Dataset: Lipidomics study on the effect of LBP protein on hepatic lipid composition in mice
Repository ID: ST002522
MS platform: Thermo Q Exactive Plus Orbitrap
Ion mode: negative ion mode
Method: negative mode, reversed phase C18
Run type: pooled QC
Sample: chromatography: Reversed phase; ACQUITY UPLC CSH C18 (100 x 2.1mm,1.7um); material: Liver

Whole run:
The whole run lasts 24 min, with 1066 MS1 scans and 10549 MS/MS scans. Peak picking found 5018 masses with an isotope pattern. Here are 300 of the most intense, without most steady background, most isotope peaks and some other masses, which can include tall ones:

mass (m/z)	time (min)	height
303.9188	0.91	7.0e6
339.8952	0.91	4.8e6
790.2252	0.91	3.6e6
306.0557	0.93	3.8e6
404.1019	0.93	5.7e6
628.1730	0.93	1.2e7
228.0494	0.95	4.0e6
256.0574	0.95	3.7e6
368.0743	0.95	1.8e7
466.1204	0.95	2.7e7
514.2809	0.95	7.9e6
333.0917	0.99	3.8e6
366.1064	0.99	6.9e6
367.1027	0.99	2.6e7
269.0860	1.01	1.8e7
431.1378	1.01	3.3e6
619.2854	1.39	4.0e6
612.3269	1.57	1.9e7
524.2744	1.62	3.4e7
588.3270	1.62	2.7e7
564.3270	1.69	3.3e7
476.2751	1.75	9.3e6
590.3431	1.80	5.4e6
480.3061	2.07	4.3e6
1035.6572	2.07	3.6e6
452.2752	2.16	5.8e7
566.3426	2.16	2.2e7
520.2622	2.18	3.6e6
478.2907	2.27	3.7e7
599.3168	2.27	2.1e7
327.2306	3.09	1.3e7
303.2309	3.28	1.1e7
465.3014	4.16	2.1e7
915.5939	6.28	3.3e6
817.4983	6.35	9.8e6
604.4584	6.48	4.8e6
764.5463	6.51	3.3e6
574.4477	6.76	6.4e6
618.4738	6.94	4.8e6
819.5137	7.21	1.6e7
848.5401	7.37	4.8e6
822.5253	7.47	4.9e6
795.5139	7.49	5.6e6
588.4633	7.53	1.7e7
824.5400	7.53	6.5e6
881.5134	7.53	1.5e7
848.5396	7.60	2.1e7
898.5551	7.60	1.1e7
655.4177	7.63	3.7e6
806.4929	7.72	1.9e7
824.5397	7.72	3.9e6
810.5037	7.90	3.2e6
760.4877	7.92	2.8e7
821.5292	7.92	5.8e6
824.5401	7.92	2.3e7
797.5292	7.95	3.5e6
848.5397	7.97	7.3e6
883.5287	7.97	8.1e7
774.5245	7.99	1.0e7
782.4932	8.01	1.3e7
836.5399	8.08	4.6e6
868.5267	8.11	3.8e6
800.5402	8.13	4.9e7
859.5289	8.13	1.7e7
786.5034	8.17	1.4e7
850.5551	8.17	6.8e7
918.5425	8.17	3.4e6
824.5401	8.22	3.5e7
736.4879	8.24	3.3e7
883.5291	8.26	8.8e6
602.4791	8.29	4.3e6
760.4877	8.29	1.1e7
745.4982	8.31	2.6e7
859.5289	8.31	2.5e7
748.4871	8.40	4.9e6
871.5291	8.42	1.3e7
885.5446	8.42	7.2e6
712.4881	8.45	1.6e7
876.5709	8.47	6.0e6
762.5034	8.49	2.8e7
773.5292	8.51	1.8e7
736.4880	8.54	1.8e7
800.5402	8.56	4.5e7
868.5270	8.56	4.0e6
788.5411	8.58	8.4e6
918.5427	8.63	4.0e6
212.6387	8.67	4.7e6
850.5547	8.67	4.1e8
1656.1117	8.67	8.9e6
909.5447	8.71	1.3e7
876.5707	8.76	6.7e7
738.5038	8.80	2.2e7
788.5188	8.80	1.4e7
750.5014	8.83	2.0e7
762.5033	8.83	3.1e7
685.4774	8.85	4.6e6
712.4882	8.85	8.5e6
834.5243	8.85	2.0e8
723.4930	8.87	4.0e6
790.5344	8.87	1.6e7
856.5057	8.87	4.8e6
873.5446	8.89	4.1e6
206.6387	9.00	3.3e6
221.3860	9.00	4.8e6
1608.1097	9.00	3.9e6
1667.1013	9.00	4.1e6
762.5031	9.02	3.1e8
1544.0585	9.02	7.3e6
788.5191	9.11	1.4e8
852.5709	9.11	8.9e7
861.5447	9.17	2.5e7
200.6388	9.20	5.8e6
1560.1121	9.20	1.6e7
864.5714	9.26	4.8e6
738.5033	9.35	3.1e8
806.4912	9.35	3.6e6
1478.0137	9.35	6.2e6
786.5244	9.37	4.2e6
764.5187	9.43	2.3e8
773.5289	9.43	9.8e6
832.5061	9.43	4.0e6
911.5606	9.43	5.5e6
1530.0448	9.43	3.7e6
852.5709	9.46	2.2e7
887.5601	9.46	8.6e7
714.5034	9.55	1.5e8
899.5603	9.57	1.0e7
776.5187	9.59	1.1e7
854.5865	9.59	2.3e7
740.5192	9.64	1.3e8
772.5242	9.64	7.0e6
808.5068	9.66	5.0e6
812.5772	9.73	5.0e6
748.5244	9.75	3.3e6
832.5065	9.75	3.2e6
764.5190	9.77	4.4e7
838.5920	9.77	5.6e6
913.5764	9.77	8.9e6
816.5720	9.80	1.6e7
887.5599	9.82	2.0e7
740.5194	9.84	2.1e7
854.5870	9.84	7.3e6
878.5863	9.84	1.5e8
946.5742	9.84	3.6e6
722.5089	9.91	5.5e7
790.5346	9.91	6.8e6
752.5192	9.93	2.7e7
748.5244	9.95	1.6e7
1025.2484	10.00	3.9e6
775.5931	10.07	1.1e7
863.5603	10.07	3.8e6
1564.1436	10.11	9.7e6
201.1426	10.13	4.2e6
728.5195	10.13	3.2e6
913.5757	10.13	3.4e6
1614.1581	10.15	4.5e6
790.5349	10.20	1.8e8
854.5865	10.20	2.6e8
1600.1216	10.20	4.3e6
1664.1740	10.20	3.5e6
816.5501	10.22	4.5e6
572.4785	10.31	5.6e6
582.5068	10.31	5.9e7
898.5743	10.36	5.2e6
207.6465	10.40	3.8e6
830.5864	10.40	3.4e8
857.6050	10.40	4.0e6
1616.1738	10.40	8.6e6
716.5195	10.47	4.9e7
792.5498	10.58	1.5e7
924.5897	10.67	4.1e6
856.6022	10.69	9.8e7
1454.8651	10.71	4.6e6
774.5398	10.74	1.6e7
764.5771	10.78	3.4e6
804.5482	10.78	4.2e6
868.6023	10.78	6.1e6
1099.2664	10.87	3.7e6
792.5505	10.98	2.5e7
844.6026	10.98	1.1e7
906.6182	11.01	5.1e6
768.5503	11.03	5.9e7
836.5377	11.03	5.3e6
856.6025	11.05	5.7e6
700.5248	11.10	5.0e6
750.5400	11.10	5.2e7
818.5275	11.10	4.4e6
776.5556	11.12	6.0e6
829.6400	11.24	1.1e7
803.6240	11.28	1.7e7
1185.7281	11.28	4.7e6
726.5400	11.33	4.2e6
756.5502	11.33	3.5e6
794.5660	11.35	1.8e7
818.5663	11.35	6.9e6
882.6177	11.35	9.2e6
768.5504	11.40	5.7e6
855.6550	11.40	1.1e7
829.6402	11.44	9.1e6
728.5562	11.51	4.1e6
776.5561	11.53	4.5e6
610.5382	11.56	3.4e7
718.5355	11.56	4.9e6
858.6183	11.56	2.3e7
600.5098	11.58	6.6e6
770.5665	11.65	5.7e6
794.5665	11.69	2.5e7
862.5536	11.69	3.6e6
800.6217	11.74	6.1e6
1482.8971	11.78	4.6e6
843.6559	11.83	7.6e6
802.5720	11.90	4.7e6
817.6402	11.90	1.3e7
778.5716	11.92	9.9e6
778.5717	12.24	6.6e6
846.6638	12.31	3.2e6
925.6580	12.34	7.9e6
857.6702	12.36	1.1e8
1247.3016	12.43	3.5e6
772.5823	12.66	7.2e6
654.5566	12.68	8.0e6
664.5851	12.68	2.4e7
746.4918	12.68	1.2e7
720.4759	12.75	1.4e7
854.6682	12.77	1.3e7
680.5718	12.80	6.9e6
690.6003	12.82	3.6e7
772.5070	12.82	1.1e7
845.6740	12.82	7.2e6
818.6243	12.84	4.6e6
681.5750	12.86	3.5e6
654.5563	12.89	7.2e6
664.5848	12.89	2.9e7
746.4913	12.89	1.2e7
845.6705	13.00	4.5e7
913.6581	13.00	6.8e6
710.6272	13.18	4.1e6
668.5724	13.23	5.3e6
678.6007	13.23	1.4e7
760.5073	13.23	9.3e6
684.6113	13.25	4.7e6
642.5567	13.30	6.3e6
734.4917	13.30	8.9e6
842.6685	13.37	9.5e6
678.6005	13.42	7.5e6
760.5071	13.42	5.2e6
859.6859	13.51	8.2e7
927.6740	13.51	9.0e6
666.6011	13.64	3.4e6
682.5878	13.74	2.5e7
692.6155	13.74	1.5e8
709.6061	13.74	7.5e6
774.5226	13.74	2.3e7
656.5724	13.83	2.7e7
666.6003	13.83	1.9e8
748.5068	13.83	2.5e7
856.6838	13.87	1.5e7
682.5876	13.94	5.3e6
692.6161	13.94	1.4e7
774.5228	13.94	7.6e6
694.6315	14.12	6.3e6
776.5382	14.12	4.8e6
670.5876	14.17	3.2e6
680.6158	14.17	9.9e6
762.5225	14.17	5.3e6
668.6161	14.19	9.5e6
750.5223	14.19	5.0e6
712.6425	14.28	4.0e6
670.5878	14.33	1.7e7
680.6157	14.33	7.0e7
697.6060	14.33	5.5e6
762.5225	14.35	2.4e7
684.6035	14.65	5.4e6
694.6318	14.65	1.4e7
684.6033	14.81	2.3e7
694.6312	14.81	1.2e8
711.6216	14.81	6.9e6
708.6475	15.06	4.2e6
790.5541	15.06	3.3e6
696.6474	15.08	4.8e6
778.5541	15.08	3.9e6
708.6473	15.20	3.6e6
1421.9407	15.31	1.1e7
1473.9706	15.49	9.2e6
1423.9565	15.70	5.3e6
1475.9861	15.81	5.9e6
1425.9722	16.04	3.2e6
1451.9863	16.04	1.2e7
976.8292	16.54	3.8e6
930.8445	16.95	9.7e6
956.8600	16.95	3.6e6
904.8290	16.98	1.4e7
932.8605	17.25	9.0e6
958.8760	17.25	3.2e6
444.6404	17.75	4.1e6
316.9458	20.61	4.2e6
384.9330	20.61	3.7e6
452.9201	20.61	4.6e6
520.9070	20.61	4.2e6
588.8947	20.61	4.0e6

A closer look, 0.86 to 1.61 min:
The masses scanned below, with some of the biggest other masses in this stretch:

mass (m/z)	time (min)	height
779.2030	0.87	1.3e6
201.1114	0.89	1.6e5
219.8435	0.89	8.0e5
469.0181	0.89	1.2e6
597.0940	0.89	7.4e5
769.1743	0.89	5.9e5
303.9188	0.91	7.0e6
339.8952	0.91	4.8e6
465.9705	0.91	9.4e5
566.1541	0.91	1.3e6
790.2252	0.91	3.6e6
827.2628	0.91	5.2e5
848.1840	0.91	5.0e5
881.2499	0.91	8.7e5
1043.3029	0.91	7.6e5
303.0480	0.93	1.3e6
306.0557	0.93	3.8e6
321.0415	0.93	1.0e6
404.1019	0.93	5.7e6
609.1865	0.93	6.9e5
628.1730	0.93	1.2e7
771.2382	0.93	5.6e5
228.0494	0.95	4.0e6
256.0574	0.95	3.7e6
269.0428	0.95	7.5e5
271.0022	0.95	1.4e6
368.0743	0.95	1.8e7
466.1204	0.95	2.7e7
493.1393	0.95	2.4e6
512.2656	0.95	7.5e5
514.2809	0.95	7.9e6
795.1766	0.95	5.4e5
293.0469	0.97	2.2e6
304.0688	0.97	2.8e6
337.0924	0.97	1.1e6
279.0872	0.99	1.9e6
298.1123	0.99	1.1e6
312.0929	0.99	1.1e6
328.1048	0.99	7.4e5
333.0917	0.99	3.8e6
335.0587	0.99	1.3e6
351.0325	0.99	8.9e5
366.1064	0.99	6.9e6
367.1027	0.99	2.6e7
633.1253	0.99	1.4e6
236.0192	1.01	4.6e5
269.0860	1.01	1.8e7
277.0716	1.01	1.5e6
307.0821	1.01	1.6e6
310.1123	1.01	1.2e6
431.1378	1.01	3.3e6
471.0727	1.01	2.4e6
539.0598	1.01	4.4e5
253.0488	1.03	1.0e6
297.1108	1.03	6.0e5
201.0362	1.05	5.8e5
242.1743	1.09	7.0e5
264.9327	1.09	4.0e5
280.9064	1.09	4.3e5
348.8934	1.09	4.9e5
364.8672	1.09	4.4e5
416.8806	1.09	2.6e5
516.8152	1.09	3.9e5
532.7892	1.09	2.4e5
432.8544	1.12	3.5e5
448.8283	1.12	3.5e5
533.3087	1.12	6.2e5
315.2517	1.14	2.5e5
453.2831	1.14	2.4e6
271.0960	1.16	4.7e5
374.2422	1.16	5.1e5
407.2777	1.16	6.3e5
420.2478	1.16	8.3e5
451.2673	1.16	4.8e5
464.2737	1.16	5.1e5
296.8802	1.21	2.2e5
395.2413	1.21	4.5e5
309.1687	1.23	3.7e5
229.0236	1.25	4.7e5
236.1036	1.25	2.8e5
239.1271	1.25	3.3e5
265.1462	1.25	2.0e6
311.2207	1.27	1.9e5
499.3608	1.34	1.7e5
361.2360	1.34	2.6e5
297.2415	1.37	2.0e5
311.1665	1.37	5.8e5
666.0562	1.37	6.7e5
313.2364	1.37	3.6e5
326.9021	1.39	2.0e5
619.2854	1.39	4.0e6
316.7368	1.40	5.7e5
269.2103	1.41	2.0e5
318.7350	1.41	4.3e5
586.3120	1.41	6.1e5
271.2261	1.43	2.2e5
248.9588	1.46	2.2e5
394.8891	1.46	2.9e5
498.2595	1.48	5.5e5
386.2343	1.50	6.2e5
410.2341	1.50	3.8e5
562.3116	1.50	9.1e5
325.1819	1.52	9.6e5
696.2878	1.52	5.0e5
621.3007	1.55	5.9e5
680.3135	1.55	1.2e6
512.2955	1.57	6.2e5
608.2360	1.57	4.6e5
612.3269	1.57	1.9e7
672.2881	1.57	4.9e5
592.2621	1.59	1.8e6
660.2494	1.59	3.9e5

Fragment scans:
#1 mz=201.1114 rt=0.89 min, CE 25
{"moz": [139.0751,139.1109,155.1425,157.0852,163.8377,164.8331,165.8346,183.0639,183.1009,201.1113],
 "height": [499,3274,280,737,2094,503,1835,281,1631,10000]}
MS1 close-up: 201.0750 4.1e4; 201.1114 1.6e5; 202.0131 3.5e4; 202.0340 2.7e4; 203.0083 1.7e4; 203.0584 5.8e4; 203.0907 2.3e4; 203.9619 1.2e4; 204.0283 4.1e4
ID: Composition C10H17O4-; not identified further.
Peak assignments: 139.0751 C8H11O2- | 139.1109 C9H15O- | 157.0852 C8H13O3- | 183.1009 C10H15O3- | 201.1113 C10H17O4- precursor

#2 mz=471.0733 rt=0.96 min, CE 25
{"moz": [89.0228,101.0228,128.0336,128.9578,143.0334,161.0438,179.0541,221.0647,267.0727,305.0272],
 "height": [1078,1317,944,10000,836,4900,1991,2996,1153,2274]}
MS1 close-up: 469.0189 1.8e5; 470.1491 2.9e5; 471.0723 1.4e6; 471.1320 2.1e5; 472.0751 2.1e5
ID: No confident match or formula.

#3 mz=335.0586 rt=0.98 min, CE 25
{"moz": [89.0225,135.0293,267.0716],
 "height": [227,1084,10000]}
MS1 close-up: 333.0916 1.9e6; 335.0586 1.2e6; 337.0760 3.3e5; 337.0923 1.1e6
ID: Composition C11H12N4NaO7-; not identified further. This ion alone may not settle the call.
Peak assignments: 267.0716 C10H11N4O5-

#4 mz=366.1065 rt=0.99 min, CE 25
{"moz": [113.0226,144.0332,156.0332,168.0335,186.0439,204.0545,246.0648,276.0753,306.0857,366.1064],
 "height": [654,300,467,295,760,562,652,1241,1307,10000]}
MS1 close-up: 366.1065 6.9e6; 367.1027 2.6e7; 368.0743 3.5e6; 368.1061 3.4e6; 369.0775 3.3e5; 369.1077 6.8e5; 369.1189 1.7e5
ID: Neutral losses: C2H4O2 to 306.0857, C6H10O5 to 204.0545, C6H12O6 to 186.0439.

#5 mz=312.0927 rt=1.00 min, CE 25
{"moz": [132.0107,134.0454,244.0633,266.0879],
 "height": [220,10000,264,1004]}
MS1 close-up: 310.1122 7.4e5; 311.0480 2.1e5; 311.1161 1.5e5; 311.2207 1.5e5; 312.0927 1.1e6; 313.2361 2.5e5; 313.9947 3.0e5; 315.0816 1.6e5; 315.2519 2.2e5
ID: Composition C11H14N5O6-; not identified further. Likely class: Purine nucleosides.
Peak assignments: 266.0879 C10H12N5O4-

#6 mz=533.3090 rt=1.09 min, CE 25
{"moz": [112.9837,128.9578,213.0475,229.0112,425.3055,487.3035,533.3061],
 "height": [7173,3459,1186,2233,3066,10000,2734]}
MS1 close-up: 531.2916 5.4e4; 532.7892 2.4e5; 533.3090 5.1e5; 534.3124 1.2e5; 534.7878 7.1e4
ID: Composition C30H45O8-; not identified further.

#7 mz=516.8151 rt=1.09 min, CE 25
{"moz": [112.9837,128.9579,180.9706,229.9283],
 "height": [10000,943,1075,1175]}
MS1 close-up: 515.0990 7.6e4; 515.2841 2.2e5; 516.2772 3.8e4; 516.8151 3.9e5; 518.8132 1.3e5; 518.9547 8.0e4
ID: Reads as inorganic or metal-containing ion.

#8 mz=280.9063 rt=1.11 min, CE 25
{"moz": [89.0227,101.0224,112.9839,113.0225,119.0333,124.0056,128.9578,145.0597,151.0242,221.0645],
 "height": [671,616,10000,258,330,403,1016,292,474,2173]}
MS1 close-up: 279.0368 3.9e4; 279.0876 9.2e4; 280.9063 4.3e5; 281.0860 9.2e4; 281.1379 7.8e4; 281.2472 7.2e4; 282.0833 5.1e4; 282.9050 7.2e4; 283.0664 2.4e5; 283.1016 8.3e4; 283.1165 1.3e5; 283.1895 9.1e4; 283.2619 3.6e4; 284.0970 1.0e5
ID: Reads as inorganic or metal-containing ion. A better scan would help confirm this.

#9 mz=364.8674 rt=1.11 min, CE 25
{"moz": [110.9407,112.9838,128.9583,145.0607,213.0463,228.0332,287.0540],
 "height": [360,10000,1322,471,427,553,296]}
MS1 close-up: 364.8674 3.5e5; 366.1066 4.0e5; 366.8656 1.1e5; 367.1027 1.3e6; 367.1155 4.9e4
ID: Reads as inorganic or metal-containing ion.

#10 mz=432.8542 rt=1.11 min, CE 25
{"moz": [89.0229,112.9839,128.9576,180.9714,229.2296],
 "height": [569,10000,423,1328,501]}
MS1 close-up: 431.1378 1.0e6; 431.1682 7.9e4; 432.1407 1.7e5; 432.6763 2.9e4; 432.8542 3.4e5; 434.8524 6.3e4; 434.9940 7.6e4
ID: Reads as inorganic or metal-containing ion.

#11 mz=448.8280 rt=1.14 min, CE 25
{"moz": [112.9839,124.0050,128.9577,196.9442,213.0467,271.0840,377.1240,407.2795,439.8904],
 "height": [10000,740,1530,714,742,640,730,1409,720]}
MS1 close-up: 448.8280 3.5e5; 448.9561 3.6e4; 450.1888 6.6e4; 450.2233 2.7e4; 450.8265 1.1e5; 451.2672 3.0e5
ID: Reads as inorganic or metal-containing ion.

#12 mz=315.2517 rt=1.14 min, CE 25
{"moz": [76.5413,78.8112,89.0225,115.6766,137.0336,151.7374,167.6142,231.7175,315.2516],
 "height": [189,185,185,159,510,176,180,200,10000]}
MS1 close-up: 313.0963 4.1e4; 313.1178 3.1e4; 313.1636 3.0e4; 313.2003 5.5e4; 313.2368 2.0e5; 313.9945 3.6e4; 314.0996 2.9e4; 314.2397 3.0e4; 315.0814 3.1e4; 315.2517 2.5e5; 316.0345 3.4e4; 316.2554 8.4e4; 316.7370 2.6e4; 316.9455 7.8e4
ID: Best ion formula, uncertain: C18H35O4-. A better scan would help confirm this.

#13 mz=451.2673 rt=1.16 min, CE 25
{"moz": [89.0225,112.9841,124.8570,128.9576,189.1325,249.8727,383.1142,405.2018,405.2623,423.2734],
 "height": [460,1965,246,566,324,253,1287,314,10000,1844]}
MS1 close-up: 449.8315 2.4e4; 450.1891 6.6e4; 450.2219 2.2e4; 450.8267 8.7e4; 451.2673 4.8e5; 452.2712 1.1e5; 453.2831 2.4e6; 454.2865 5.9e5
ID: Composition C25H39O7-; not identified further. Likely class: Steroids and steroid derivatives.
Peak assignments: 405.2623 C24H37O5-

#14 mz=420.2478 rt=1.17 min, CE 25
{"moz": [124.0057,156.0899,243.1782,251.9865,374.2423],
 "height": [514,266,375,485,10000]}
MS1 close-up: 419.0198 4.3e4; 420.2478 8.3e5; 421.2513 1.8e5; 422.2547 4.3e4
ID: Best ion formula, uncertain: C22H34N3O5-.
Peak assignments: 374.2423 C21H32N3O3-

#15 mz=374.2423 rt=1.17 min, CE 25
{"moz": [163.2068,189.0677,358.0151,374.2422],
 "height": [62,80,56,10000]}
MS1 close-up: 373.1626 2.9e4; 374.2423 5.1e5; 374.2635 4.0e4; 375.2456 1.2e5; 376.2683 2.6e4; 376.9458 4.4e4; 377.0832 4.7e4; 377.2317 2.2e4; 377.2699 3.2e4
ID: Elutes with scan 14, which has this ion among its fragments, so it may be a piece broken off in the ion source. Going by this scan only: Best ion formula, uncertain: C21H32N3O3-. This ion alone may not settle the call.

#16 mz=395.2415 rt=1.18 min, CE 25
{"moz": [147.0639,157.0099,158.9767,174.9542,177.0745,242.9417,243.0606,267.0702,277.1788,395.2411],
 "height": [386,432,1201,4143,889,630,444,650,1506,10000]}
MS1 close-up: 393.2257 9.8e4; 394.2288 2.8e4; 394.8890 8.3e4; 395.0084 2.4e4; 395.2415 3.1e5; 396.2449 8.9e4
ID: Composition C22H35O6-; not identified further.

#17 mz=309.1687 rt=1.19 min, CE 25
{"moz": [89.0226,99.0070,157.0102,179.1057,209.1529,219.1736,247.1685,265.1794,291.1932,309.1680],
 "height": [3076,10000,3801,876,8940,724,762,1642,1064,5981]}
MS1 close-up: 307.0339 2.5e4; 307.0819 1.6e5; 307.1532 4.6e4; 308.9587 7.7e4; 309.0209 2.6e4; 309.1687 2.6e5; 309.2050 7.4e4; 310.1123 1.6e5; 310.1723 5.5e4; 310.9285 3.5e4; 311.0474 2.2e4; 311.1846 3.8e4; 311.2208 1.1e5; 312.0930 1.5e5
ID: Best ion formula, uncertain: C17H25O5-. The call may need more than this one scan.
Peak assignments: 99.0070 C4H3O3- | 179.1057 C11H15O2- | 209.1529 C13H21O2- | 219.1736 C15H23O- | 247.1685 C16H23O2- | 265.1794 C16H25O3- | 309.1680 C17H25O5- precursor

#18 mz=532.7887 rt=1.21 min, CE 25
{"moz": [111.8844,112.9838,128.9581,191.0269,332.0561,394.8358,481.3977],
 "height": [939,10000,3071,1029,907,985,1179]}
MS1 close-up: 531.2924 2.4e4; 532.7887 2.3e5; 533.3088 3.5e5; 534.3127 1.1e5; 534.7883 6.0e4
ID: Reads as inorganic or metal-containing ion.

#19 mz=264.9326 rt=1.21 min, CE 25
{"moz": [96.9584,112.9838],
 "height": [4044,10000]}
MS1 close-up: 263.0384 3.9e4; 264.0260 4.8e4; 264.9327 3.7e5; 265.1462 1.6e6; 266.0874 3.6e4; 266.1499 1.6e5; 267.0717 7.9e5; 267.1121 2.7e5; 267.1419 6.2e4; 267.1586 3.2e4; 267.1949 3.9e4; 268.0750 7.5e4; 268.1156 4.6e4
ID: Likely salt cluster ion: C4H4O8Na2K-. A better scan would help confirm this. The spectrum may be mixed.

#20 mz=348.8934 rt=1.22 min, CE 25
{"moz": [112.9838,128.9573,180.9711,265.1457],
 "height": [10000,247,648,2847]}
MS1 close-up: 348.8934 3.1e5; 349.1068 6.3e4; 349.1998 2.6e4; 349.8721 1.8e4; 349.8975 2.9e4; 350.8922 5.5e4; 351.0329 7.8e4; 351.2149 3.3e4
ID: Likely salt cluster ion: C5H3O8F3NaK2-. A better scan would help confirm this.

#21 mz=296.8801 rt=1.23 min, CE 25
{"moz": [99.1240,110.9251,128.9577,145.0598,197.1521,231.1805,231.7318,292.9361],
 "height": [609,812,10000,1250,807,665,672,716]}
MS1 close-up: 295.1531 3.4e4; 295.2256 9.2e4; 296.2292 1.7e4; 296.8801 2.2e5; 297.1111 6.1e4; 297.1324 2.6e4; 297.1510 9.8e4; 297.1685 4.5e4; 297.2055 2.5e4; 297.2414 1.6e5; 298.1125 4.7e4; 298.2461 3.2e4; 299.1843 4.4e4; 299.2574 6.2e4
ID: Reads as inorganic or metal-containing ion. The spectrum may be mixed.

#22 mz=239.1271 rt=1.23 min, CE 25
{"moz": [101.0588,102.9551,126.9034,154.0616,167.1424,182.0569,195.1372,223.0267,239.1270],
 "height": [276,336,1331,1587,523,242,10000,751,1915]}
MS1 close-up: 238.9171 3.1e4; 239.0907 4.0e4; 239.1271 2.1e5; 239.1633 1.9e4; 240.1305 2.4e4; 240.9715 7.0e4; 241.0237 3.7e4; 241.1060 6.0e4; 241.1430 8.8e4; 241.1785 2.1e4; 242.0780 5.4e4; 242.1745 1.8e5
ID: C13H19O4-; most likely C13H20O4 as [M-H]-. No structure assigned. A better scan would help confirm this.
Possible structures for C13H20O4 [M-H]- (probability): CC(C)CC(=O)C1=C(O)C(CC(C)C)OC1=O, p=0.06 | CC(C)(C)C(=O)C1(O)OC(=O)C=C1C(C)(C)C (in silico), p=0.06 | other, p=0.88
Peak assignments: 154.0616 C8H10O3-• | 167.1424 C11H19O- | 195.1372 C12H19O2- | 239.1270 C13H19O4- precursor

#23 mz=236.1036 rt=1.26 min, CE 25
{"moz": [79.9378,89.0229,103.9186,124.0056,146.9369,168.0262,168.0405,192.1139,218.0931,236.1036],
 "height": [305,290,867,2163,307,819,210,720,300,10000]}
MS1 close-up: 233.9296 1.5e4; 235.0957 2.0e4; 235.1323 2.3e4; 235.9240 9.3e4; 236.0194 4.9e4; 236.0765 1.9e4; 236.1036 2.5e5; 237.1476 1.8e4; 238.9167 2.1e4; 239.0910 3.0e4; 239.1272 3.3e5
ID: Neutral losses: H2O to 218.0931, CO2 to 192.1139.

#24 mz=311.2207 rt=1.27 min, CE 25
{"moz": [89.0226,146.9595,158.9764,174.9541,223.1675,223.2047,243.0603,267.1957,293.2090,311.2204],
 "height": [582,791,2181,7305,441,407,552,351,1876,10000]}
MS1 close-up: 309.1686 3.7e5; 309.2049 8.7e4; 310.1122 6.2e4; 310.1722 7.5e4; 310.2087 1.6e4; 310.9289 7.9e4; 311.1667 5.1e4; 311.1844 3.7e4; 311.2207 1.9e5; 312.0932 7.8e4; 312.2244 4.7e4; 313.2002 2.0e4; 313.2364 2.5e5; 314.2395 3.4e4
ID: Composition C18H31O4-; not identified further. A better scan would help confirm this.

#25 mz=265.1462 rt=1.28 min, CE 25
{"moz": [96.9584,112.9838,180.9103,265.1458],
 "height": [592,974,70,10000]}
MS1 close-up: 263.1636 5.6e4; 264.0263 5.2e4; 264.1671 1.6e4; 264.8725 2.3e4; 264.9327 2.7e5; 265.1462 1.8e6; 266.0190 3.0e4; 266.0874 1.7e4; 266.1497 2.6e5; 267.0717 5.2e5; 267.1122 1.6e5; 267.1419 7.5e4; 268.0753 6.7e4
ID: Reads as inorganic or metal-containing ion.

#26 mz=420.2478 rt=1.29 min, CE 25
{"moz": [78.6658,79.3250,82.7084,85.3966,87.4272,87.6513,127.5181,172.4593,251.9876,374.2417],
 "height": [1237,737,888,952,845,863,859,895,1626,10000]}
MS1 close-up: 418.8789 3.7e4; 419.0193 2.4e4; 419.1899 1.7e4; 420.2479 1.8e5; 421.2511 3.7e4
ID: Best ion formula, uncertain: C22H34N3O5-.
Peak assignments: 374.2417 C21H32N3O3-

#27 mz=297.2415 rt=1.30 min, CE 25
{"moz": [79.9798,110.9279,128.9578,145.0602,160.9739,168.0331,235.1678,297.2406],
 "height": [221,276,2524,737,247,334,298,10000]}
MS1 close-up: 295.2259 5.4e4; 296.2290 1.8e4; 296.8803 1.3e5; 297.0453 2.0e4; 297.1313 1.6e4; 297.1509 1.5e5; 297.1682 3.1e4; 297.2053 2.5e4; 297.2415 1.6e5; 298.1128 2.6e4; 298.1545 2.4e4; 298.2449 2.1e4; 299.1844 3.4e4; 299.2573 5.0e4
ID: Composition C18H33O3-; not identified further. A better scan would help confirm this. The spectrum may be mixed.

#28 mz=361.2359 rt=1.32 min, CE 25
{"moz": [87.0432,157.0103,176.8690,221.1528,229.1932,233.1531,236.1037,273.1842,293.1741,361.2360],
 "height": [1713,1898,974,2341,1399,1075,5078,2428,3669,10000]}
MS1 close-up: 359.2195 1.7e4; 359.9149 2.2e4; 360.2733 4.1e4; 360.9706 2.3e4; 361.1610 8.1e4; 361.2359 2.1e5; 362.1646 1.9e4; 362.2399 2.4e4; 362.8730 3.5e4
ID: C22H33O4-; most likely C22H34O4 as [M-H]-. No structure assigned.
Peak assignments: 221.1528 C14H21O2- | 233.1531 C15H21O2- | 236.1037 C13H16O4-• | 273.1842 C18H25O2- | 293.1741 C17H25O4- | 361.2360 C22H33O4- precursor

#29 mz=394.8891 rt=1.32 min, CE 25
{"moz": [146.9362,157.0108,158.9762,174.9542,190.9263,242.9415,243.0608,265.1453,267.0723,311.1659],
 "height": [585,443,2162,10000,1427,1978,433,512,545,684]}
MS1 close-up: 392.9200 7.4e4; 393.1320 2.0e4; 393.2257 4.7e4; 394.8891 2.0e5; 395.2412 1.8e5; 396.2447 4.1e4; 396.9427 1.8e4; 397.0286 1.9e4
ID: Reads as inorganic or metal-containing ion.

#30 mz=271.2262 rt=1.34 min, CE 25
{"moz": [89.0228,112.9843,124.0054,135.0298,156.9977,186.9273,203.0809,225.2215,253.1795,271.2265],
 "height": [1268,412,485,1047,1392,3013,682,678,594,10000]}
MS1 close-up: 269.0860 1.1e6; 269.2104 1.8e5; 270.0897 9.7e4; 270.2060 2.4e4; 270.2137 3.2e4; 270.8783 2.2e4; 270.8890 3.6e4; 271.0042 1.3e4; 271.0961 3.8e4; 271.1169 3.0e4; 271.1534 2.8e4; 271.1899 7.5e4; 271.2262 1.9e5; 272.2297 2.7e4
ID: Best ion formula, uncertain: C16H31O3-. A better scan would help confirm this. The spectrum may be mixed.

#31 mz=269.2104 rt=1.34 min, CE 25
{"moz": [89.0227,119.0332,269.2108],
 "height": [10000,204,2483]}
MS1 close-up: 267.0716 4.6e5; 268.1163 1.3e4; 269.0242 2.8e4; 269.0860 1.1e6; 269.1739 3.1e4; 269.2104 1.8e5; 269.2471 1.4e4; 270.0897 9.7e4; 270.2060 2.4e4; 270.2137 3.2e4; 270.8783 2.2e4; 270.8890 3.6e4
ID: Best ion formula, uncertain: C16H29O3-. A better scan would help confirm this. Much of the strong signal is not assigned to this ion. The spectrum may be mixed.

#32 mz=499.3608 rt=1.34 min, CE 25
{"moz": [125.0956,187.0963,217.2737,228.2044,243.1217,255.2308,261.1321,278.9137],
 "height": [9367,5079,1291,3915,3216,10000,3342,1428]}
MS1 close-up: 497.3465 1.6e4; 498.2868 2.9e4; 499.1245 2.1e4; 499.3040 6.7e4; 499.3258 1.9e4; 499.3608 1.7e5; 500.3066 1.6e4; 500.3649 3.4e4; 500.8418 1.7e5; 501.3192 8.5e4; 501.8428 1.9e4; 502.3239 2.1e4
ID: Composition C28H51O7-; not identified further. Likely class: Glycerolipids.
Peak assignments: 125.0956 C8H13O- | 187.0963 C9H15O4- | 243.1217 C12H19O5- | 255.2308 C16H31O2- | 261.1321 C12H21O6-

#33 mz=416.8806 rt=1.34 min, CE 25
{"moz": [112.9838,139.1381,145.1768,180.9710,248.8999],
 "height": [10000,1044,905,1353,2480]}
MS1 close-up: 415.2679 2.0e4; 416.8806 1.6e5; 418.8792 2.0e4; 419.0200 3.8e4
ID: Reads as inorganic or metal-containing ion.

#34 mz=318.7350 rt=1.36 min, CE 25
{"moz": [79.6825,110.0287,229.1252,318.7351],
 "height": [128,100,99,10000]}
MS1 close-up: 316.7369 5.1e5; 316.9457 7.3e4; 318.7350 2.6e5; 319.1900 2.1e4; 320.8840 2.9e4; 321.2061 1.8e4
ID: Reads as inorganic or metal-containing ion. A better scan would help confirm this.

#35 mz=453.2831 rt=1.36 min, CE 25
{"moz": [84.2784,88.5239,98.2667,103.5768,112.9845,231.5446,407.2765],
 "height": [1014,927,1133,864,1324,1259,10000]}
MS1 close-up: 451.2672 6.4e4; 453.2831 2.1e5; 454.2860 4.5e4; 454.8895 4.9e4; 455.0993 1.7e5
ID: Composition C25H41O7-; not identified further. Likely class: Steroids and steroid derivatives.
Peak assignments: 407.2765 C24H39O5-

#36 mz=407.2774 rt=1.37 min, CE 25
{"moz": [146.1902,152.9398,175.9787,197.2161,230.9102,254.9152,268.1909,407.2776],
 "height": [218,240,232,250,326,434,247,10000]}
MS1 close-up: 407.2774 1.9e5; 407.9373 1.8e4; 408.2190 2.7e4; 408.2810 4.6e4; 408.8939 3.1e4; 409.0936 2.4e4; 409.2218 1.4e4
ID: Elutes with scan 35, whose fragments include this mass, so it may be a piece broken off in the ion source. From this scan alone: Best ion formula, uncertain: C24H39O5-. This ion alone may not settle the call.

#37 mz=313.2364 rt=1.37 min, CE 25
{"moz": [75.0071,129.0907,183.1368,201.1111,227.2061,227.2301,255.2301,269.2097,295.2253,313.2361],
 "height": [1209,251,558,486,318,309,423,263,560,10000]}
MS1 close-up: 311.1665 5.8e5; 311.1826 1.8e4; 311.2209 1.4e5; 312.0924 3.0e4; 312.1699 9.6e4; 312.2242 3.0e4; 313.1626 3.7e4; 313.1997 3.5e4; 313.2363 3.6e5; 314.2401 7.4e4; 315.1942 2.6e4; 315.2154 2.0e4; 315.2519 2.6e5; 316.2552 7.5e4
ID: Composition C18H33O4-; not identified further.
Peak assignments: 129.0907 C7H13O2- | 183.1368 C11H19O2- | 201.1111 C10H17O4- | 255.2301 C16H31O2- | 269.2097 C16H29O3- | 295.2253 C18H31O3- | 313.2361 C18H33O4- precursor

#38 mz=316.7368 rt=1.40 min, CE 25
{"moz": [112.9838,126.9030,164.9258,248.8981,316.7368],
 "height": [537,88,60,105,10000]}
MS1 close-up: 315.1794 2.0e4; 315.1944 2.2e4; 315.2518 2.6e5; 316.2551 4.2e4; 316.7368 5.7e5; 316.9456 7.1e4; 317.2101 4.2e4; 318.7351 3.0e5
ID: Reads as inorganic or metal-containing ion.

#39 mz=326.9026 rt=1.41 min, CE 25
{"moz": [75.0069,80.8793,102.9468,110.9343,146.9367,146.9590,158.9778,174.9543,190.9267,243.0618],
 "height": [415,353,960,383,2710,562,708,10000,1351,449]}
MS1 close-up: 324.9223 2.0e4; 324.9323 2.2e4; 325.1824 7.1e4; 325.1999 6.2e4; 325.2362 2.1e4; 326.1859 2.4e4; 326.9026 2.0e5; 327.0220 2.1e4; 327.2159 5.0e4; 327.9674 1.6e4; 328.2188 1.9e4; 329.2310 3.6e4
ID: Reads as inorganic or metal-containing ion.

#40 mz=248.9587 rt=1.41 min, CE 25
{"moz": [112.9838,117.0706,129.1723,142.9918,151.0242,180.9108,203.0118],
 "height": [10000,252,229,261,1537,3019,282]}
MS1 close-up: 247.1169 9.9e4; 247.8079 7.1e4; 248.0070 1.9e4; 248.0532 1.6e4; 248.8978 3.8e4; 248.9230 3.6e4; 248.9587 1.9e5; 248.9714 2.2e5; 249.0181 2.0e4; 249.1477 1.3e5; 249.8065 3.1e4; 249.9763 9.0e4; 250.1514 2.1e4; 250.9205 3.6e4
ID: Reads as inorganic or metal-containing ion. The spectrum may be mixed.

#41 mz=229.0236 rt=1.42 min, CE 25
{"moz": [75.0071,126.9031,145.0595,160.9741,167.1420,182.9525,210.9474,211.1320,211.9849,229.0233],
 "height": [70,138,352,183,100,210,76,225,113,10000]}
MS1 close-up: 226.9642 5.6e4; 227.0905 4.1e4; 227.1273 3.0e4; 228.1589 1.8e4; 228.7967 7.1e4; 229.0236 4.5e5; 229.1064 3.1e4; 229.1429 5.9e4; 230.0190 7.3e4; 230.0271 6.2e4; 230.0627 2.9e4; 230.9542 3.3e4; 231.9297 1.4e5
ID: Reads as inorganic or metal-containing ion.

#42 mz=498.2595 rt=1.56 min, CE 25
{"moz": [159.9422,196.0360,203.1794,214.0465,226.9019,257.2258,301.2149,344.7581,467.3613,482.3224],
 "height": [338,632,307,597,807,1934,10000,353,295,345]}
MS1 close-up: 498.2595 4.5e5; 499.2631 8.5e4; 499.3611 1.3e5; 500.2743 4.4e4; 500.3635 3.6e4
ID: Lipid: LPE 20:5 (C25H42NO7P, [M-H]-).
Peak assignments: 196.0360 C5H11NO5P- | 214.0465 C5H13NO6P- | 257.2258 C19H29- | 301.2149 C20H29O2-

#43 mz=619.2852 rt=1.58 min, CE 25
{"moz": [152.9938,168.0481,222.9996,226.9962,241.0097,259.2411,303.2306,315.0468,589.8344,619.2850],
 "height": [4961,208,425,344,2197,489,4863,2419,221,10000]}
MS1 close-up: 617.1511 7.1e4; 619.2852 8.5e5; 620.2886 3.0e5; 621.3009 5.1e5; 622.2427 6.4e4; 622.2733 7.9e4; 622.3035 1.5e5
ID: Fragments are those of a lysophosphatidylinositol. Mass fits LPI 20:4, C29H49O12P, as [M-H]-.
Peak assignments: 152.9938 C3H6O5P- | 222.9996 C6H8O7P- | 241.0097 C6H10O8P- | 259.2411 C19H31- | 303.2306 C20H31O2- | 315.0468 C9H16O10P- | 619.2850 C29H48O12P- precursor

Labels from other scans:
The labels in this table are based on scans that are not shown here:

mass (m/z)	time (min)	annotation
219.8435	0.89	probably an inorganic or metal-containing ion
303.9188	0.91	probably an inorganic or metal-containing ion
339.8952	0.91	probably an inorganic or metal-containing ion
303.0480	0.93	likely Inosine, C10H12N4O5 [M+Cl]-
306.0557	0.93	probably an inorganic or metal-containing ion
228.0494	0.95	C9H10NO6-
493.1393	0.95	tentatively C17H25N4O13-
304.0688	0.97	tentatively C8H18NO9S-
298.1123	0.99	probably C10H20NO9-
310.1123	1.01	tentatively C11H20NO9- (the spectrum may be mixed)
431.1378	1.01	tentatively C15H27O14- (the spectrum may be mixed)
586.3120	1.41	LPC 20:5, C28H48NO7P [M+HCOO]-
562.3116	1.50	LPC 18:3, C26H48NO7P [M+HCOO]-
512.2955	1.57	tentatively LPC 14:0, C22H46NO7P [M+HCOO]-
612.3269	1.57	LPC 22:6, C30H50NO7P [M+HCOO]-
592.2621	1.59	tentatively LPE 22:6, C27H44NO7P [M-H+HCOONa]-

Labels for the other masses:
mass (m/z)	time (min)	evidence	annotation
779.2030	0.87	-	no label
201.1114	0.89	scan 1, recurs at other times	C10H17O4- (perhaps background, or a peak's tail)
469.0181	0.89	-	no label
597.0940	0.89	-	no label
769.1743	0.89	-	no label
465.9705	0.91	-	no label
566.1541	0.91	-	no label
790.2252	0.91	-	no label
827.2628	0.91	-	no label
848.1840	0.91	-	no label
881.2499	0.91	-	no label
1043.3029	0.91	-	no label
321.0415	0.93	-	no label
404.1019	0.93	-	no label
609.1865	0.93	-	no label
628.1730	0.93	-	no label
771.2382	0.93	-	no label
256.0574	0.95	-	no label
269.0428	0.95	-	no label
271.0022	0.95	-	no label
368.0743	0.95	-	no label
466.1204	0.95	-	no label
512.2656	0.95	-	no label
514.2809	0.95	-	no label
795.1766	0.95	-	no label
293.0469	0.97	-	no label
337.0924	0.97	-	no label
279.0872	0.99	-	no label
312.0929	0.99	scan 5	C11H14N5O6-
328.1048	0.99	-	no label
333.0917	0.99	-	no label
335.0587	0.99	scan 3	probably C11H12N4NaO7-
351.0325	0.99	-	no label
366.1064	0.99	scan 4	no label
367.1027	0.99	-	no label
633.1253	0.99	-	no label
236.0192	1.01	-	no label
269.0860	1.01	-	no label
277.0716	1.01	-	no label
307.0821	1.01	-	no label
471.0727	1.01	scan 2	no label
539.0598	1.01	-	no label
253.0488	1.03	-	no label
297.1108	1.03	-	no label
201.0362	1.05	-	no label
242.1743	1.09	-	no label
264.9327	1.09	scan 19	probably a salt cluster ion
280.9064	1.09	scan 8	probably an inorganic or metal-containing ion
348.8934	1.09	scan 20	probably a salt cluster ion
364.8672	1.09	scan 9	probably an inorganic or metal-containing ion
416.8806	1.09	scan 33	probably an inorganic or metal-containing ion
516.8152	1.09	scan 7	probably an inorganic or metal-containing ion
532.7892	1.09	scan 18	probably an inorganic or metal-containing ion
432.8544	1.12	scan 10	probably an inorganic or metal-containing ion
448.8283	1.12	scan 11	probably an inorganic or metal-containing ion
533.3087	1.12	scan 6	probably C30H45O8-
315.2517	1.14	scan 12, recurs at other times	tentatively C18H35O4- (perhaps background, or a peak's tail)
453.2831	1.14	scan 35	C25H41O7-
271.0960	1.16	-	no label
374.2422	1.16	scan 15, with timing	C21H32N3O3-, probably an in-source fragment of the molecule that gives 420.2478 (tentatively C22H34N3O5-)
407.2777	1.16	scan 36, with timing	C24H39O5-, probably an in-source fragment of the molecule that gives 453.2831 (C25H41O7-)
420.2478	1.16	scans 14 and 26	tentatively C22H34N3O5-
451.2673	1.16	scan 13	C25H39O7-
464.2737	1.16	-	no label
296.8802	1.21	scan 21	probably an inorganic or metal-containing ion
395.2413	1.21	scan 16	probably C22H35O6-
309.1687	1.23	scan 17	tentatively C17H25O5-
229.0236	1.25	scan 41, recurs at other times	probably an inorganic or metal-containing ion (perhaps background, or a peak's tail)
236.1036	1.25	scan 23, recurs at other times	no label (perhaps background, or a peak's tail)
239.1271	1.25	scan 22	probably C13H20O4 [M-H]-
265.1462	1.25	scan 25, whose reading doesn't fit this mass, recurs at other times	no label (perhaps background, or a peak's tail)
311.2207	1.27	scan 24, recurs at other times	probably C18H31O4- (perhaps background, or a peak's tail)
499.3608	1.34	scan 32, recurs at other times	C28H51O7- (perhaps background, or a peak's tail)
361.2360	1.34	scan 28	probably C22H34O4 [M-H]-
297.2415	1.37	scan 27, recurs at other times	probably C18H33O3- (the spectrum may be mixed) (perhaps background, or a peak's tail)
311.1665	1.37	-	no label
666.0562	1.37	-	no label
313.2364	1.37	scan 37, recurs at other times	C18H33O4- (perhaps background, or a peak's tail)
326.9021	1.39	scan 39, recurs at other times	probably an inorganic or metal-containing ion (perhaps background, or a peak's tail)
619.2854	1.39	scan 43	LPI 20:4, C29H49O12P [M-H]-
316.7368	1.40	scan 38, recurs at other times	probably an inorganic or metal-containing ion (perhaps background, or a peak's tail)
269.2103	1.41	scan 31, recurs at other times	tentatively C16H29O3- (the spectrum may be mixed) (perhaps background, or a peak's tail)
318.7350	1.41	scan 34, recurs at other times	probably an inorganic or metal-containing ion (perhaps background, or a peak's tail)
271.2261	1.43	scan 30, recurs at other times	tentatively C16H31O3- (the spectrum may be mixed) (perhaps background, or a peak's tail)
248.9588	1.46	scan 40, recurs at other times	probably an inorganic or metal-containing ion (perhaps background, or a peak's tail)
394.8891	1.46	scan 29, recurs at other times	probably an inorganic or metal-containing ion (perhaps background, or a peak's tail)
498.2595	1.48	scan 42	LPE 20:5, C25H42NO7P [M-H]-
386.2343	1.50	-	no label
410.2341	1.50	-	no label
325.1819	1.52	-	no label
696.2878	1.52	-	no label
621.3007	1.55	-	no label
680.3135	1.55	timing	probably [M+HCOO+HCOONa]- of the molecule that gives 612.3269 (LPC 22:6)
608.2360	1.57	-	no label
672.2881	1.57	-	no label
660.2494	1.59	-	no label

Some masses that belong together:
- At 1.57 min, 2 masses probably come from one molecule, LPC 22:6 (C30H50NO7P): 612.3269 [M+HCOO]- and 680.3135 [M+HCOO+HCOONa]-.